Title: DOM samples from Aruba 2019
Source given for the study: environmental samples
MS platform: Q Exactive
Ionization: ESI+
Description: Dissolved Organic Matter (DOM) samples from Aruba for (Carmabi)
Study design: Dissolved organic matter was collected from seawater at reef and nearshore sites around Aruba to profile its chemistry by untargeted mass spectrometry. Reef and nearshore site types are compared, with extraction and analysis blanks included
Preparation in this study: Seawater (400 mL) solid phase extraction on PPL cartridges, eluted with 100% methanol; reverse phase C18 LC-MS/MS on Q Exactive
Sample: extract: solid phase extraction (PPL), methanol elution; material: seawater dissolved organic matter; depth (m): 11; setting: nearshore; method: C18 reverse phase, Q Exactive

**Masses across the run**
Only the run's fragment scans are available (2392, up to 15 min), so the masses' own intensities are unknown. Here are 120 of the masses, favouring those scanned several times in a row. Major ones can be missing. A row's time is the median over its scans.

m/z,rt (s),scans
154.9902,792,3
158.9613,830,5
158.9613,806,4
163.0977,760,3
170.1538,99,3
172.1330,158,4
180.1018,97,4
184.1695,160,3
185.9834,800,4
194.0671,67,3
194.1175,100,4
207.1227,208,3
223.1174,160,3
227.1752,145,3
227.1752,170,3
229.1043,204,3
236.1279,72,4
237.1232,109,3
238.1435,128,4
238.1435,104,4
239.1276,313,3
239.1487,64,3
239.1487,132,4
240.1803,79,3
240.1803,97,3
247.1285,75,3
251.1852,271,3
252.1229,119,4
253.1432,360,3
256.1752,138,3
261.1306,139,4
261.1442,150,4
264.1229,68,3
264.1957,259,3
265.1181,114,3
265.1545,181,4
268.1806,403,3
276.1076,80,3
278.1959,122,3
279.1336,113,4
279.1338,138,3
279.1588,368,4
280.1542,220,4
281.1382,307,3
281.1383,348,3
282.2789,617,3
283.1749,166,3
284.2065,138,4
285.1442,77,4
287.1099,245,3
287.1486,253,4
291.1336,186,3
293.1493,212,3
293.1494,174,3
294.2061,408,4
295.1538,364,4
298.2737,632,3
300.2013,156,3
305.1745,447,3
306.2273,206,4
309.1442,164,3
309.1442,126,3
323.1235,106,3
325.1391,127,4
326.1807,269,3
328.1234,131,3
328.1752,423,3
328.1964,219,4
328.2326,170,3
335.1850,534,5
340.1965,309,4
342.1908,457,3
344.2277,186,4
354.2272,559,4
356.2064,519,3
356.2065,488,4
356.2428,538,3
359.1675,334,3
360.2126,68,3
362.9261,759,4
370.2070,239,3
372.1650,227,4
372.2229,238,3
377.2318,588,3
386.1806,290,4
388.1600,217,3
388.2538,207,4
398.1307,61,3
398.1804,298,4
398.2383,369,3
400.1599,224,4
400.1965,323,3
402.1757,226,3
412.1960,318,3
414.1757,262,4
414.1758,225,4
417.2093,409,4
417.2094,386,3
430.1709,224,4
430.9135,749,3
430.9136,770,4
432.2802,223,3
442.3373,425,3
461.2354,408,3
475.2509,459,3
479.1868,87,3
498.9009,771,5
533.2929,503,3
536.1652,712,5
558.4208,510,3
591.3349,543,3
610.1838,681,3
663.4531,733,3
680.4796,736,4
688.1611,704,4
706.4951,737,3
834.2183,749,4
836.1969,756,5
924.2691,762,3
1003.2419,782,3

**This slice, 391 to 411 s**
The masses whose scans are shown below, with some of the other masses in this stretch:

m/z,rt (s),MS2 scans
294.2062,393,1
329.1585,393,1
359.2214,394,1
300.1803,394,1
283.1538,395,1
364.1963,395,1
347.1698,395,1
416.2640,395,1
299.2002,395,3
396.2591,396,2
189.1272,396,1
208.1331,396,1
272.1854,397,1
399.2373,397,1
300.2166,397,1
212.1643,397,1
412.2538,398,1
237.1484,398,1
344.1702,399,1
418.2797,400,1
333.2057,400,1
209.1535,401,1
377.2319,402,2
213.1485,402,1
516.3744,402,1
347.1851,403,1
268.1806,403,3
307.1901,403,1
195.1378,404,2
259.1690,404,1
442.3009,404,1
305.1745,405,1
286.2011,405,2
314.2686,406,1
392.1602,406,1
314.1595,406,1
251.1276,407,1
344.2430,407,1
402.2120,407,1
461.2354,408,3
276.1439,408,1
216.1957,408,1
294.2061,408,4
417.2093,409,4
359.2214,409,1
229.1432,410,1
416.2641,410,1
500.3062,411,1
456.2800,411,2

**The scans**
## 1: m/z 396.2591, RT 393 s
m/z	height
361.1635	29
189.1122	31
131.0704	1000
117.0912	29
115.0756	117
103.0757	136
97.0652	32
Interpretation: Ion formula probably C18H38NO8+.
Peak formulas, by exact mass:
  103.0757: C5H11O2+
  115.0756: C6H11O2+
  131.0704: C6H11O3+

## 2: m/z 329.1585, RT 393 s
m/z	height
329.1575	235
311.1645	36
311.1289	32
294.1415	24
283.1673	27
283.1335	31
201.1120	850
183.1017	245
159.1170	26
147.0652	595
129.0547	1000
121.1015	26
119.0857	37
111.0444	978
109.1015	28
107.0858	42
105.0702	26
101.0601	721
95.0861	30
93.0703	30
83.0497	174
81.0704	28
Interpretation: Composition C16H25O7+; not identified further.
Peak formulas, by exact mass:
  83.0497: C5H7O+
  101.0601: C5H9O2+
  107.0858: C8H11+
  111.0444: C6H7O2+
  129.0547: C6H9O3+
  147.0652: C6H11O4+
  183.1017: C10H15O3+
  201.1120: C10H17O4+
  329.1575: precursor
Candidates for C16H26O8 [M+H-H2O]+, with the chance of each:
  6-[4-(5-carboxypentanoyloxy)butoxy]-6-oxohexanoic acid, O=C(O)CCCCC(=O)OCCCCOC(=O)CCCCC(=O)O: 31%
  6-[3-(5-carboxypentanoyloxy)butoxy]-6-oxohexanoic acid, CC(CCOC(=O)CCCCC(=O)O)OC(=O)CCCCC(=O)O: 12%
  CC(COC(=O)CCCCC(=O)O)COC(=O)CCCCC(=O)O: 12%
  not listed: 45%

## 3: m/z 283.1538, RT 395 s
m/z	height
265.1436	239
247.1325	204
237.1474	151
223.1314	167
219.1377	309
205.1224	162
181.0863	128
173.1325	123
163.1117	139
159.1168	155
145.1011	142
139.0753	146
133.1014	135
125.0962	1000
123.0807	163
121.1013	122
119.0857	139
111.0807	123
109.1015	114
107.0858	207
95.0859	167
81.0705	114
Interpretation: Composition C15H23O5+; not identified further.
Peak formulas, by exact mass:
  81.0705: C6H9+
  95.0859: C7H11+
  107.0858: C8H11+
  109.1015: C8H13+
  111.0807: C7H11O+
  119.0857: C9H11+
  121.1013: C9H13+
  123.0807: C8H11O+
  125.0962: C8H13O+
  133.1014: C10H13+
  139.0753: C8H11O2+
  145.1011: C11H13+
  159.1168: C12H15+
  163.1117: C11H15O+
  173.1325: C13H17+
  181.0863: C10H13O3+
  205.1224: C13H17O2+
  219.1377: C14H19O2+
  247.1325: C15H19O3+
  265.1436: C15H21O4+

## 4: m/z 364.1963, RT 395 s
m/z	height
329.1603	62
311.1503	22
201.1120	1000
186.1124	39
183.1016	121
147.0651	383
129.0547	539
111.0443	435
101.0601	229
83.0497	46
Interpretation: [M+NH4]+ of C16H26O8; best candidate, uncertain: 6-[4-(5-carboxypentanoyloxy)butoxy]-6-oxohexanoic acid, O=C(O)CCCCC(=O)OCCCCOC(=O)CCCCC(=O)O. Class: Carboxylic acids and derivatives.
Peak formulas, by exact mass:
  83.0497: C5H7O+
  101.0601: C5H9O2+
  111.0443: C6H7O2+
  129.0547: C6H9O3+
  147.0651: C6H11O4+
  183.1016: C10H15O3+
  201.1120: C10H17O4+
  329.1603: C16H25O7+
Candidates for C16H26O8 [M+NH4]+, with the chance of each:
  6-[4-(5-carboxypentanoyloxy)butoxy]-6-oxohexanoic acid, O=C(O)CCCCC(=O)OCCCCOC(=O)CCCCC(=O)O: 63%
  6-[3-(5-carboxypentanoyloxy)butoxy]-6-oxohexanoic acid, CC(CCOC(=O)CCCCC(=O)O)OC(=O)CCCCC(=O)O: 15%
  not listed: 22%

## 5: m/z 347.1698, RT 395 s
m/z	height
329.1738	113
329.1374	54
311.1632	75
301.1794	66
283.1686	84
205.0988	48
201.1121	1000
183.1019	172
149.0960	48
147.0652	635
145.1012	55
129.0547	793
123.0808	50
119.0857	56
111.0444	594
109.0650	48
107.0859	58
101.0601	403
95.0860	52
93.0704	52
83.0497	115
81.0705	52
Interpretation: Comes out with scan 4, and together they fit one molecule, C16H26O8, as [M+NH4]+ there and [M+H]+ here. That would make the ion C16H27O8+.
Peak formulas, by exact mass:
  81.0705: C6H9+
  83.0497: C5H7O+
  93.0704: C7H9+
  95.0860: C7H11+
  101.0601: C5H9O2+
  107.0859: C8H11+
  109.0650: C7H9O+
  111.0444: C6H7O2+
  119.0857: C9H11+
  123.0808: C8H11O+
  129.0547: C6H9O3+
  145.1012: C11H13+
  147.0652: C6H11O4+
  149.0960: C10H13O+
  183.1019: C10H15O3+
  201.1121: C10H17O4+
Candidates for C16H26O8 [M+H]+, with the chance of each:
  6-[4-(5-carboxypentanoyloxy)butoxy]-6-oxohexanoic acid, O=C(O)CCCCC(=O)OCCCCOC(=O)CCCCC(=O)O: 46%
  6-[3-(5-carboxypentanoyloxy)butoxy]-6-oxohexanoic acid, CC(CCOC(=O)CCCCC(=O)O)OC(=O)CCCCC(=O)O: 15%
  CC(COC(=O)CCCCC(=O)O)COC(=O)CCCCC(=O)O: 5%
  not listed: 34%

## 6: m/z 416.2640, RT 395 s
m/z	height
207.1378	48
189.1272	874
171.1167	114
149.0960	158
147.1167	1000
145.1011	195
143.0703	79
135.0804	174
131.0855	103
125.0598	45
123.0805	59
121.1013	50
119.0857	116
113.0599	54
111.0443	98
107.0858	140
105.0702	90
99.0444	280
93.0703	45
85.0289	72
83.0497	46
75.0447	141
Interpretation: C21H38NO7+; most likely C21H34O7 as [M+NH4]+. No structure assigned.
Peak formulas, by exact mass:
  75.0447: C3H7O2+
  83.0497: C5H7O+
  85.0289: C4H5O2+
  93.0703: C7H9+
  99.0444: C5H7O2+
  105.0702: C8H9+
  107.0858: C8H11+
  111.0443: C6H7O2+
  113.0599: C6H9O2+
  119.0857: C9H11+
  121.1013: C9H13+
  123.0805: C8H11O+
  125.0598: C7H9O2+
  131.0855: C10H11+
  135.0804: C9H11O+
  143.0703: C7H11O3+
  145.1011: C11H13+
  147.1167: C11H15+
  149.0960: C10H13O+
  171.1167: C13H15+
  189.1272: C13H17O+
  207.1378: C13H19O2+

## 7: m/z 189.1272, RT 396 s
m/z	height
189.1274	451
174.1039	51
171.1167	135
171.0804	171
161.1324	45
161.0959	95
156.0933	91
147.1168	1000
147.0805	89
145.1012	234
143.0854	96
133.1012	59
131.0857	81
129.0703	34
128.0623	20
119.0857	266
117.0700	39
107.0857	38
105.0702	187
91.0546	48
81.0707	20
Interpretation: Composition C13H17O+; not identified further.
Peak formulas, by exact mass:
  91.0546: C7H7+
  105.0702: C8H9+
  119.0857: C9H11+
  131.0857: C10H11+
  133.1012: C10H13+
  143.0854: C11H11+
  145.1012: C11H13+
  147.0805: C10H11O+
  147.1168: C11H15+
  161.0959: C11H13O+
  161.1324: C12H17+
  171.1167: C13H15+
  189.1274: precursor

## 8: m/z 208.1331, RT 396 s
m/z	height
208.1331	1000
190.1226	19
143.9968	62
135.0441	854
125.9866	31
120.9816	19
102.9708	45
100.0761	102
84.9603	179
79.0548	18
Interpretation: Composition C12H18NO2+; not identified further. Class: Benzene and substituted derivatives.
Peak formulas, by exact mass:
  100.0761: C5H10NO+
  135.0441: C8H7O2+
  208.1331: precursor

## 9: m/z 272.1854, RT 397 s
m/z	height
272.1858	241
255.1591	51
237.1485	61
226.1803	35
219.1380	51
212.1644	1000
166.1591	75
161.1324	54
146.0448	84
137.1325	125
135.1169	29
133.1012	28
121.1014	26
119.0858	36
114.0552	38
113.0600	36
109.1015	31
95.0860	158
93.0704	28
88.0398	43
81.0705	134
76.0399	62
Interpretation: C14H26NO4+; most likely C14H25NO4 as [M+H]+. No structure assigned. Class: Carboxylic acids and derivatives.
Peak formulas, by exact mass:
  76.0399: C2H6NO2+
  81.0705: C6H9+
  88.0398: C3H6NO2+
  95.0860: C7H11+
  137.1325: C10H17+
  146.0448: C5H8NO4+
  161.1324: C12H17+
  166.1591: C11H20N+
  212.1644: C12H22NO2+
  219.1380: C14H19O2+
  237.1485: C14H21O3+
  255.1591: C14H23O4+
  272.1858: precursor

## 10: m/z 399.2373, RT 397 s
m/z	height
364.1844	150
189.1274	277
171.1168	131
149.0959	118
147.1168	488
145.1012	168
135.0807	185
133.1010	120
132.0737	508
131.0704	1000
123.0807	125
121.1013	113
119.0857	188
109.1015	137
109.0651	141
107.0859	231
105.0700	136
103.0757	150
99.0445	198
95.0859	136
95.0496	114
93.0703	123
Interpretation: Elutes with scan 6, and together they fit one molecule, C21H34O7, as [M+NH4]+ there and [M+H]+ here. The ion is then C21H35O7+.
Peak formulas, by exact mass:
  93.0703: C7H9+
  95.0496: C6H7O+
  95.0859: C7H11+
  99.0445: C5H7O2+
  103.0757: C5H11O2+
  105.0700: C8H9+
  107.0859: C8H11+
  109.0651: C7H9O+
  109.1015: C8H13+
  119.0857: C9H11+
  121.1013: C9H13+
  123.0807: C8H11O+
  131.0704: C6H11O3+
  133.1010: C10H13+
  135.0807: C9H11O+
  145.1012: C11H13+
  147.1168: C11H15+
  149.0959: C10H13O+
  171.1168: C13H15+
  189.1274: C13H17O+

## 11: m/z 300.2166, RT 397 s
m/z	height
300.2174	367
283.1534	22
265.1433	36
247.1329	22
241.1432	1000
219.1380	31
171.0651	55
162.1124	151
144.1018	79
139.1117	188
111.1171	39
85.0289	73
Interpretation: Composition C16H30NO4+; not identified further. Class: Fatty Acyls.
Peak formulas, by exact mass:
  85.0289: C4H5O2+
  139.1117: C9H15O+
  144.1018: C7H14NO2+
  162.1124: C7H16NO3+
  171.0651: C8H11O4+
  241.1432: C13H21O4+
  300.2174: precursor

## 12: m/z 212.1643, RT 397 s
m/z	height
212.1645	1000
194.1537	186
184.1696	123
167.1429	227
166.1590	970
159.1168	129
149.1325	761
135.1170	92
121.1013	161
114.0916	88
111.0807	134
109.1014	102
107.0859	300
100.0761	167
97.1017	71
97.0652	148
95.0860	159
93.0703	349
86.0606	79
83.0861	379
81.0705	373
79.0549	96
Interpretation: Composition C12H22NO2+; not identified further.
Peak formulas, by exact mass:
  79.0549: C6H7+
  81.0705: C6H9+
  83.0861: C6H11+
  86.0606: C4H8NO+
  93.0703: C7H9+
  95.0860: C7H11+
  97.0652: C6H9O+
  97.1017: C7H13+
  100.0761: C5H10NO+
  107.0859: C8H11+
  109.1014: C8H13+
  111.0807: C7H11O+
  114.0916: C6H12NO+
  121.1013: C9H13+
  135.1170: C10H15+
  149.1325: C11H17+
  159.1168: C12H15+
  166.1590: C11H20N+
  167.1429: C11H19O+
  184.1696: C11H22NO+
  194.1537: C12H20NO+
  212.1645: precursor

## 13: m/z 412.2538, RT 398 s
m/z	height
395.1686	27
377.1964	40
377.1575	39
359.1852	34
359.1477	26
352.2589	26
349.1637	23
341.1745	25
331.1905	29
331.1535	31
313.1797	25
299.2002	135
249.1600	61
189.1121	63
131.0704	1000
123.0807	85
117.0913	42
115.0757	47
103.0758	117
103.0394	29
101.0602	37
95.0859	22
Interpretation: C18H38NO9+; most likely C18H34O9 as [M+NH4]+. No structure assigned.
Peak formulas, by exact mass:
  103.0758: C5H11O2+
  115.0757: C6H11O2+
  117.0913: C6H13O2+
  123.0807: C8H11O+
  131.0704: C6H11O3+
  189.1121: C9H17O4+

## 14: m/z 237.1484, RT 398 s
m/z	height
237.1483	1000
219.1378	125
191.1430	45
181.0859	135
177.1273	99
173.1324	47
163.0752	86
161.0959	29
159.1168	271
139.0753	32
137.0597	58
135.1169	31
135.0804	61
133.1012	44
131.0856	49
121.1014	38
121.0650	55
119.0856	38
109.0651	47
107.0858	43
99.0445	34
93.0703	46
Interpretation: Composition C14H21O3+; not identified further. Possibly formed in the source.
Peak formulas, by exact mass:
  93.0703: C7H9+
  99.0445: C5H7O2+
  107.0858: C8H11+
  109.0651: C7H9O+
  119.0856: C9H11+
  121.0650: C8H9O+
  121.1014: C9H13+
  131.0856: C10H11+
  133.1012: C10H13+
  135.0804: C9H11O+
  135.1169: C10H15+
  137.0597: C8H9O2+
  139.0753: C8H11O2+
  159.1168: C12H15+
  161.0959: C11H13O+
  163.0752: C10H11O2+
  173.1324: C13H17+
  177.1273: C12H17O+
  181.0859: C10H13O3+
  191.1430: C13H19O+
  219.1378: C14H19O2+
  237.1483: precursor

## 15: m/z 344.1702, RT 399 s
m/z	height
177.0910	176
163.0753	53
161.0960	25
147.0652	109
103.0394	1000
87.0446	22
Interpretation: Ion formula probably C16H26NO7+.
Peak formulas, by exact mass:
  103.0394: C4H7O3+
  147.0652: C6H11O4+
  163.0753: C10H11O2+
  177.0910: C11H13O2+

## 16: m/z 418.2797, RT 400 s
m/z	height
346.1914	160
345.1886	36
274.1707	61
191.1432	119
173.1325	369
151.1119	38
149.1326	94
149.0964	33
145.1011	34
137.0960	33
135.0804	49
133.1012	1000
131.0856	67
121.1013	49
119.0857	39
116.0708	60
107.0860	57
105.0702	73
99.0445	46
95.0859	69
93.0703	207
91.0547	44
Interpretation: Ion formula probably C21H40NO7+.
Peak formulas, by exact mass:
  91.0547: C7H7+
  93.0703: C7H9+
  95.0859: C7H11+
  99.0445: C5H7O2+
  105.0702: C8H9+
  107.0860: C8H11+
  116.0708: C5H10NO2+
  121.1013: C9H13+
  131.0856: C10H11+
  133.1012: C10H13+
  135.0804: C9H11O+
  149.1326: C11H17+
  173.1325: C13H17+
  191.1432: C13H19O+

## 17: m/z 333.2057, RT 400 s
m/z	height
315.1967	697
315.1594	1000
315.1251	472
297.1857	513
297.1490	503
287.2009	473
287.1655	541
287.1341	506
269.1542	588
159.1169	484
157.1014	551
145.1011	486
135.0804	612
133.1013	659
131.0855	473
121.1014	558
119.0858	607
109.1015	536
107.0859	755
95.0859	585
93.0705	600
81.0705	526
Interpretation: Composition C20H29O4+; not identified further.
Peak formulas, by exact mass:
  81.0705: C6H9+
  93.0705: C7H9+
  95.0859: C7H11+
  107.0859: C8H11+
  109.1015: C8H13+
  119.0858: C9H11+
  121.1014: C9H13+
  131.0855: C10H11+
  133.1013: C10H13+
  135.0804: C9H11O+
  145.1011: C11H13+
  157.1014: C12H13+
  159.1169: C12H15+
  269.1542: C18H21O2+
  287.1655: C18H23O3+
  287.2009: C19H27O2+
  297.1857: C20H25O2+
  315.1967: C20H27O3+

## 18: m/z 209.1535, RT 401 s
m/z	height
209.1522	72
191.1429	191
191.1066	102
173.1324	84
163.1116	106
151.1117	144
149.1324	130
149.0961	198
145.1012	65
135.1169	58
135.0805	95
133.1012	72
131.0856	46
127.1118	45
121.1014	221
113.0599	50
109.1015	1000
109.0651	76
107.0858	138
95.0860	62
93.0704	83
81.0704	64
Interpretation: Composition C13H21O2+; not identified further.
Peak formulas, by exact mass:
  81.0704: C6H9+
  93.0704: C7H9+
  95.0860: C7H11+
  107.0858: C8H11+
  109.0651: C7H9O+
  109.1015: C8H13+
  113.0599: C6H9O2+
  121.1014: C9H13+
  127.1118: C8H15O+
  131.0856: C10H11+
  133.1012: C10H13+
  135.0805: C9H11O+
  135.1169: C10H15+
  145.1012: C11H13+
  149.0961: C10H13O+
  149.1324: C11H17+
  151.1117: C10H15O+
  163.1116: C11H15O+
  173.1324: C13H17+
  191.1429: C13H19O+
  209.1522: precursor

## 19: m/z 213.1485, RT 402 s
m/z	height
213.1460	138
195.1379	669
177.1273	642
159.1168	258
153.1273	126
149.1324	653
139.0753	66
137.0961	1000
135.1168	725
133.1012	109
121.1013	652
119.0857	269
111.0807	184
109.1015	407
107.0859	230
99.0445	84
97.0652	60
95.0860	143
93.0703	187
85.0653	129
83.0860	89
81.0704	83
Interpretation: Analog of Loliolide (CC1(C)CC(O)CC2(C)OC(=O)C=C12); mass difference +16.0313, +CH4. Ion C12H21O3+, neutral C12H20O3. Treat the relationship as a lead only.
Peak formulas, by exact mass:
  81.0704: C6H9+
  93.0703: C7H9+
  95.0860: C7H11+
  99.0445: C5H7O2+
  107.0859: C8H11+
  109.1015: C8H13+
  111.0807: C7H11O+
  119.0857: C9H11+
  121.1013: C9H13+
  133.1012: C10H13+
  135.1168: C10H15+
  137.0961: C9H13O+
  139.0753: C8H11O2+
  149.1324: C11H17+
  153.1273: C10H17O+
  159.1168: C12H15+
  177.1273: C12H17O+
  195.1379: C12H19O2+

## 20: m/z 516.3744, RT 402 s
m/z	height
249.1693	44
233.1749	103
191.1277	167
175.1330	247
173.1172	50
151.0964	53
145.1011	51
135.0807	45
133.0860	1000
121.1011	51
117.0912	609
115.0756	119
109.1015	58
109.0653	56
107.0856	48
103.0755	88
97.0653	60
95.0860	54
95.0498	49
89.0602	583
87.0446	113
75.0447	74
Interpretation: C24H54NO10+; most likely C24H50O10 as [M+NH4]+. No structure assigned.
Peak formulas, by exact mass:
  75.0447: C3H7O2+
  87.0446: C4H7O2+
  89.0602: C4H9O2+
  95.0498: C6H7O+
  95.0860: C7H11+
  97.0653: C6H9O+
  103.0755: C5H11O2+
  107.0856: C8H11+
  109.0653: C7H9O+
  109.1015: C8H13+
  115.0756: C6H11O2+
  117.0912: C6H13O2+
  121.1011: C9H13+
  133.0860: C6H13O3+
  135.0807: C9H11O+
  145.1011: C11H13+
  151.0964: C6H15O4+
  173.1172: C9H17O3+
  175.1330: C9H19O3+
  191.1277: C9H19O4+
  233.1749: C12H25O4+
  249.1693: C12H25O5+

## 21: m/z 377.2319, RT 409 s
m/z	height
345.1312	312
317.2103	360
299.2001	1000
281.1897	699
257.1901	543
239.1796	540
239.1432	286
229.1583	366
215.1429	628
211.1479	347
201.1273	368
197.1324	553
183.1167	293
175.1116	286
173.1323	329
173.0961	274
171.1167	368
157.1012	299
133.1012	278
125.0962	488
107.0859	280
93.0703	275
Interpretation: C22H33O5+; most likely C22H32O5 as [M+H]+. No structure assigned.
Peak formulas, by exact mass:
  93.0703: C7H9+
  107.0859: C8H11+
  125.0962: C8H13O+
  133.1012: C10H13+
  157.1012: C12H13+
  171.1167: C13H15+
  173.0961: C12H13O+
  173.1323: C13H17+
  175.1116: C12H15O+
  183.1167: C14H15+
  197.1324: C15H17+
  201.1273: C14H17O+
  211.1479: C16H19+
  215.1429: C15H19O+
  229.1583: C16H21O+
  239.1796: C18H23+
  257.1901: C18H25O+
  281.1897: C20H25O+
  299.2001: C20H27O2+

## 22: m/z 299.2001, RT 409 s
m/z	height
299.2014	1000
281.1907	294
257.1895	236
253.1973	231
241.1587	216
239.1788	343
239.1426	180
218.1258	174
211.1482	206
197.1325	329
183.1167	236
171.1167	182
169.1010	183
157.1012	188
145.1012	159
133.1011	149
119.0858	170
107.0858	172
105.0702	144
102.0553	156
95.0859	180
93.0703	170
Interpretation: Composition C20H27O2+; not identified further.
Peak formulas, by exact mass:
  93.0703: C7H9+
  95.0859: C7H11+
  105.0702: C8H9+
  107.0858: C8H11+
  119.0858: C9H11+
  133.1011: C10H13+
  145.1012: C11H13+
  157.1012: C12H13+
  169.1010: C13H13+
  171.1167: C13H15+
  183.1167: C14H15+
  197.1325: C15H17+
  211.1482: C16H19+
  239.1426: C17H19O+
  239.1788: C18H23+
  241.1587: C17H21O+
  257.1895: C18H25O+
  281.1907: C20H25O+
  299.2014: precursor

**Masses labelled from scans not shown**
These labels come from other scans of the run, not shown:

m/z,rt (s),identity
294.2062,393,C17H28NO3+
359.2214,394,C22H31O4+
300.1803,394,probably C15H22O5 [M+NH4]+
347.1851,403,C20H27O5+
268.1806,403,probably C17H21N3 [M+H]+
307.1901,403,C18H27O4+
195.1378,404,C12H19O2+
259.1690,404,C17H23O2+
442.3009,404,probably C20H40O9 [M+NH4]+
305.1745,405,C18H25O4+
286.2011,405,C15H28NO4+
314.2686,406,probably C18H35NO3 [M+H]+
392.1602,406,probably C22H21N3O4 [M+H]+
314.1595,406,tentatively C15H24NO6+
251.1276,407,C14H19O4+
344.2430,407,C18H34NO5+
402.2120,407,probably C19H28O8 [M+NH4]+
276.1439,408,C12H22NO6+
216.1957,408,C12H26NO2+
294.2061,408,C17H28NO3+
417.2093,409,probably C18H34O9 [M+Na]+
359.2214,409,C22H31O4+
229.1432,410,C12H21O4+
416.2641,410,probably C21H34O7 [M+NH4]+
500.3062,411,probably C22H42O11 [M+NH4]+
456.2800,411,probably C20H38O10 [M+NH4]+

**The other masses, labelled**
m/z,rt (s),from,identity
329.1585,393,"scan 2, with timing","probably [M+H-H2O]+ of the molecule that gives 364.1963 (C16H26O8), usually a lab contaminant"
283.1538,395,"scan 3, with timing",probably [M+H]+ of the molecule that gives 300.1803 (C15H22O5)
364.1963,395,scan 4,"tentatively 6-[4-(5-carboxypentanoyloxy)butoxy]-6-oxohexanoic acid, C16H26O8 [M+NH4]+, usually a lab contaminant"
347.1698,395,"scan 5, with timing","probably [M+H]+ of the molecule that gives 364.1963 (C16H26O8), usually a lab contaminant"
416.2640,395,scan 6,probably C21H34O7 [M+NH4]+
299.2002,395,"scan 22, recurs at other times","C20H27O2+ (perhaps background, or a peak's tail)"
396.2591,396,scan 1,tentatively C18H38NO8+
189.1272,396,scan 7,C13H17O+
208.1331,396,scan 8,C12H18NO2+
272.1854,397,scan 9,probably C14H25NO4 [M+H]+
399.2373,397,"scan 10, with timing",probably [M+H]+ of the molecule that gives 416.2640 (C21H34O7)
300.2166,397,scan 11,C16H30NO4+
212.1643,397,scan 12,C12H22NO2+
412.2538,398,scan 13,probably C18H34O9 [M+NH4]+
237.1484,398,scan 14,C14H21O3+
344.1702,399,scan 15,tentatively C16H26NO7+
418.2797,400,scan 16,tentatively C21H40NO7+
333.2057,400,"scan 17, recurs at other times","C20H29O4+ (perhaps background, or a peak's tail)"
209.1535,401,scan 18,C13H21O2+
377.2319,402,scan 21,probably C22H32O5 [M+H]+
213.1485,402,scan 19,C12H21O3+
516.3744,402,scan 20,probably C24H50O10 [M+NH4]+
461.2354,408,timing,probably [M+Na]+ of the molecule that gives 456.2800 (C20H38O10)

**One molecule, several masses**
- At 394 s, 2 masses probably come from one molecule, C15H22O5: 300.1803 [M+NH4]+ and 283.1538 [M+H]+.
- At 395 s, 3 masses probably come from one molecule, tentatively 6-[4-(5-carboxypentanoyloxy)butoxy]-6-oxohexanoic acid (C16H26O8), usually a lab contaminant: 364.1963 [M+NH4]+, 347.1698 [M+H]+ and 329.1585 [M+H-H2O]+.
- At 395 s, 2 masses probably come from one molecule, C21H34O7: 416.2640 [M+NH4]+ and 399.2373 [M+H]+.
- At 411 s, 2 masses probably come from one molecule, C20H38O10: 456.2800 [M+NH4]+ and 461.2354 [M+Na]+.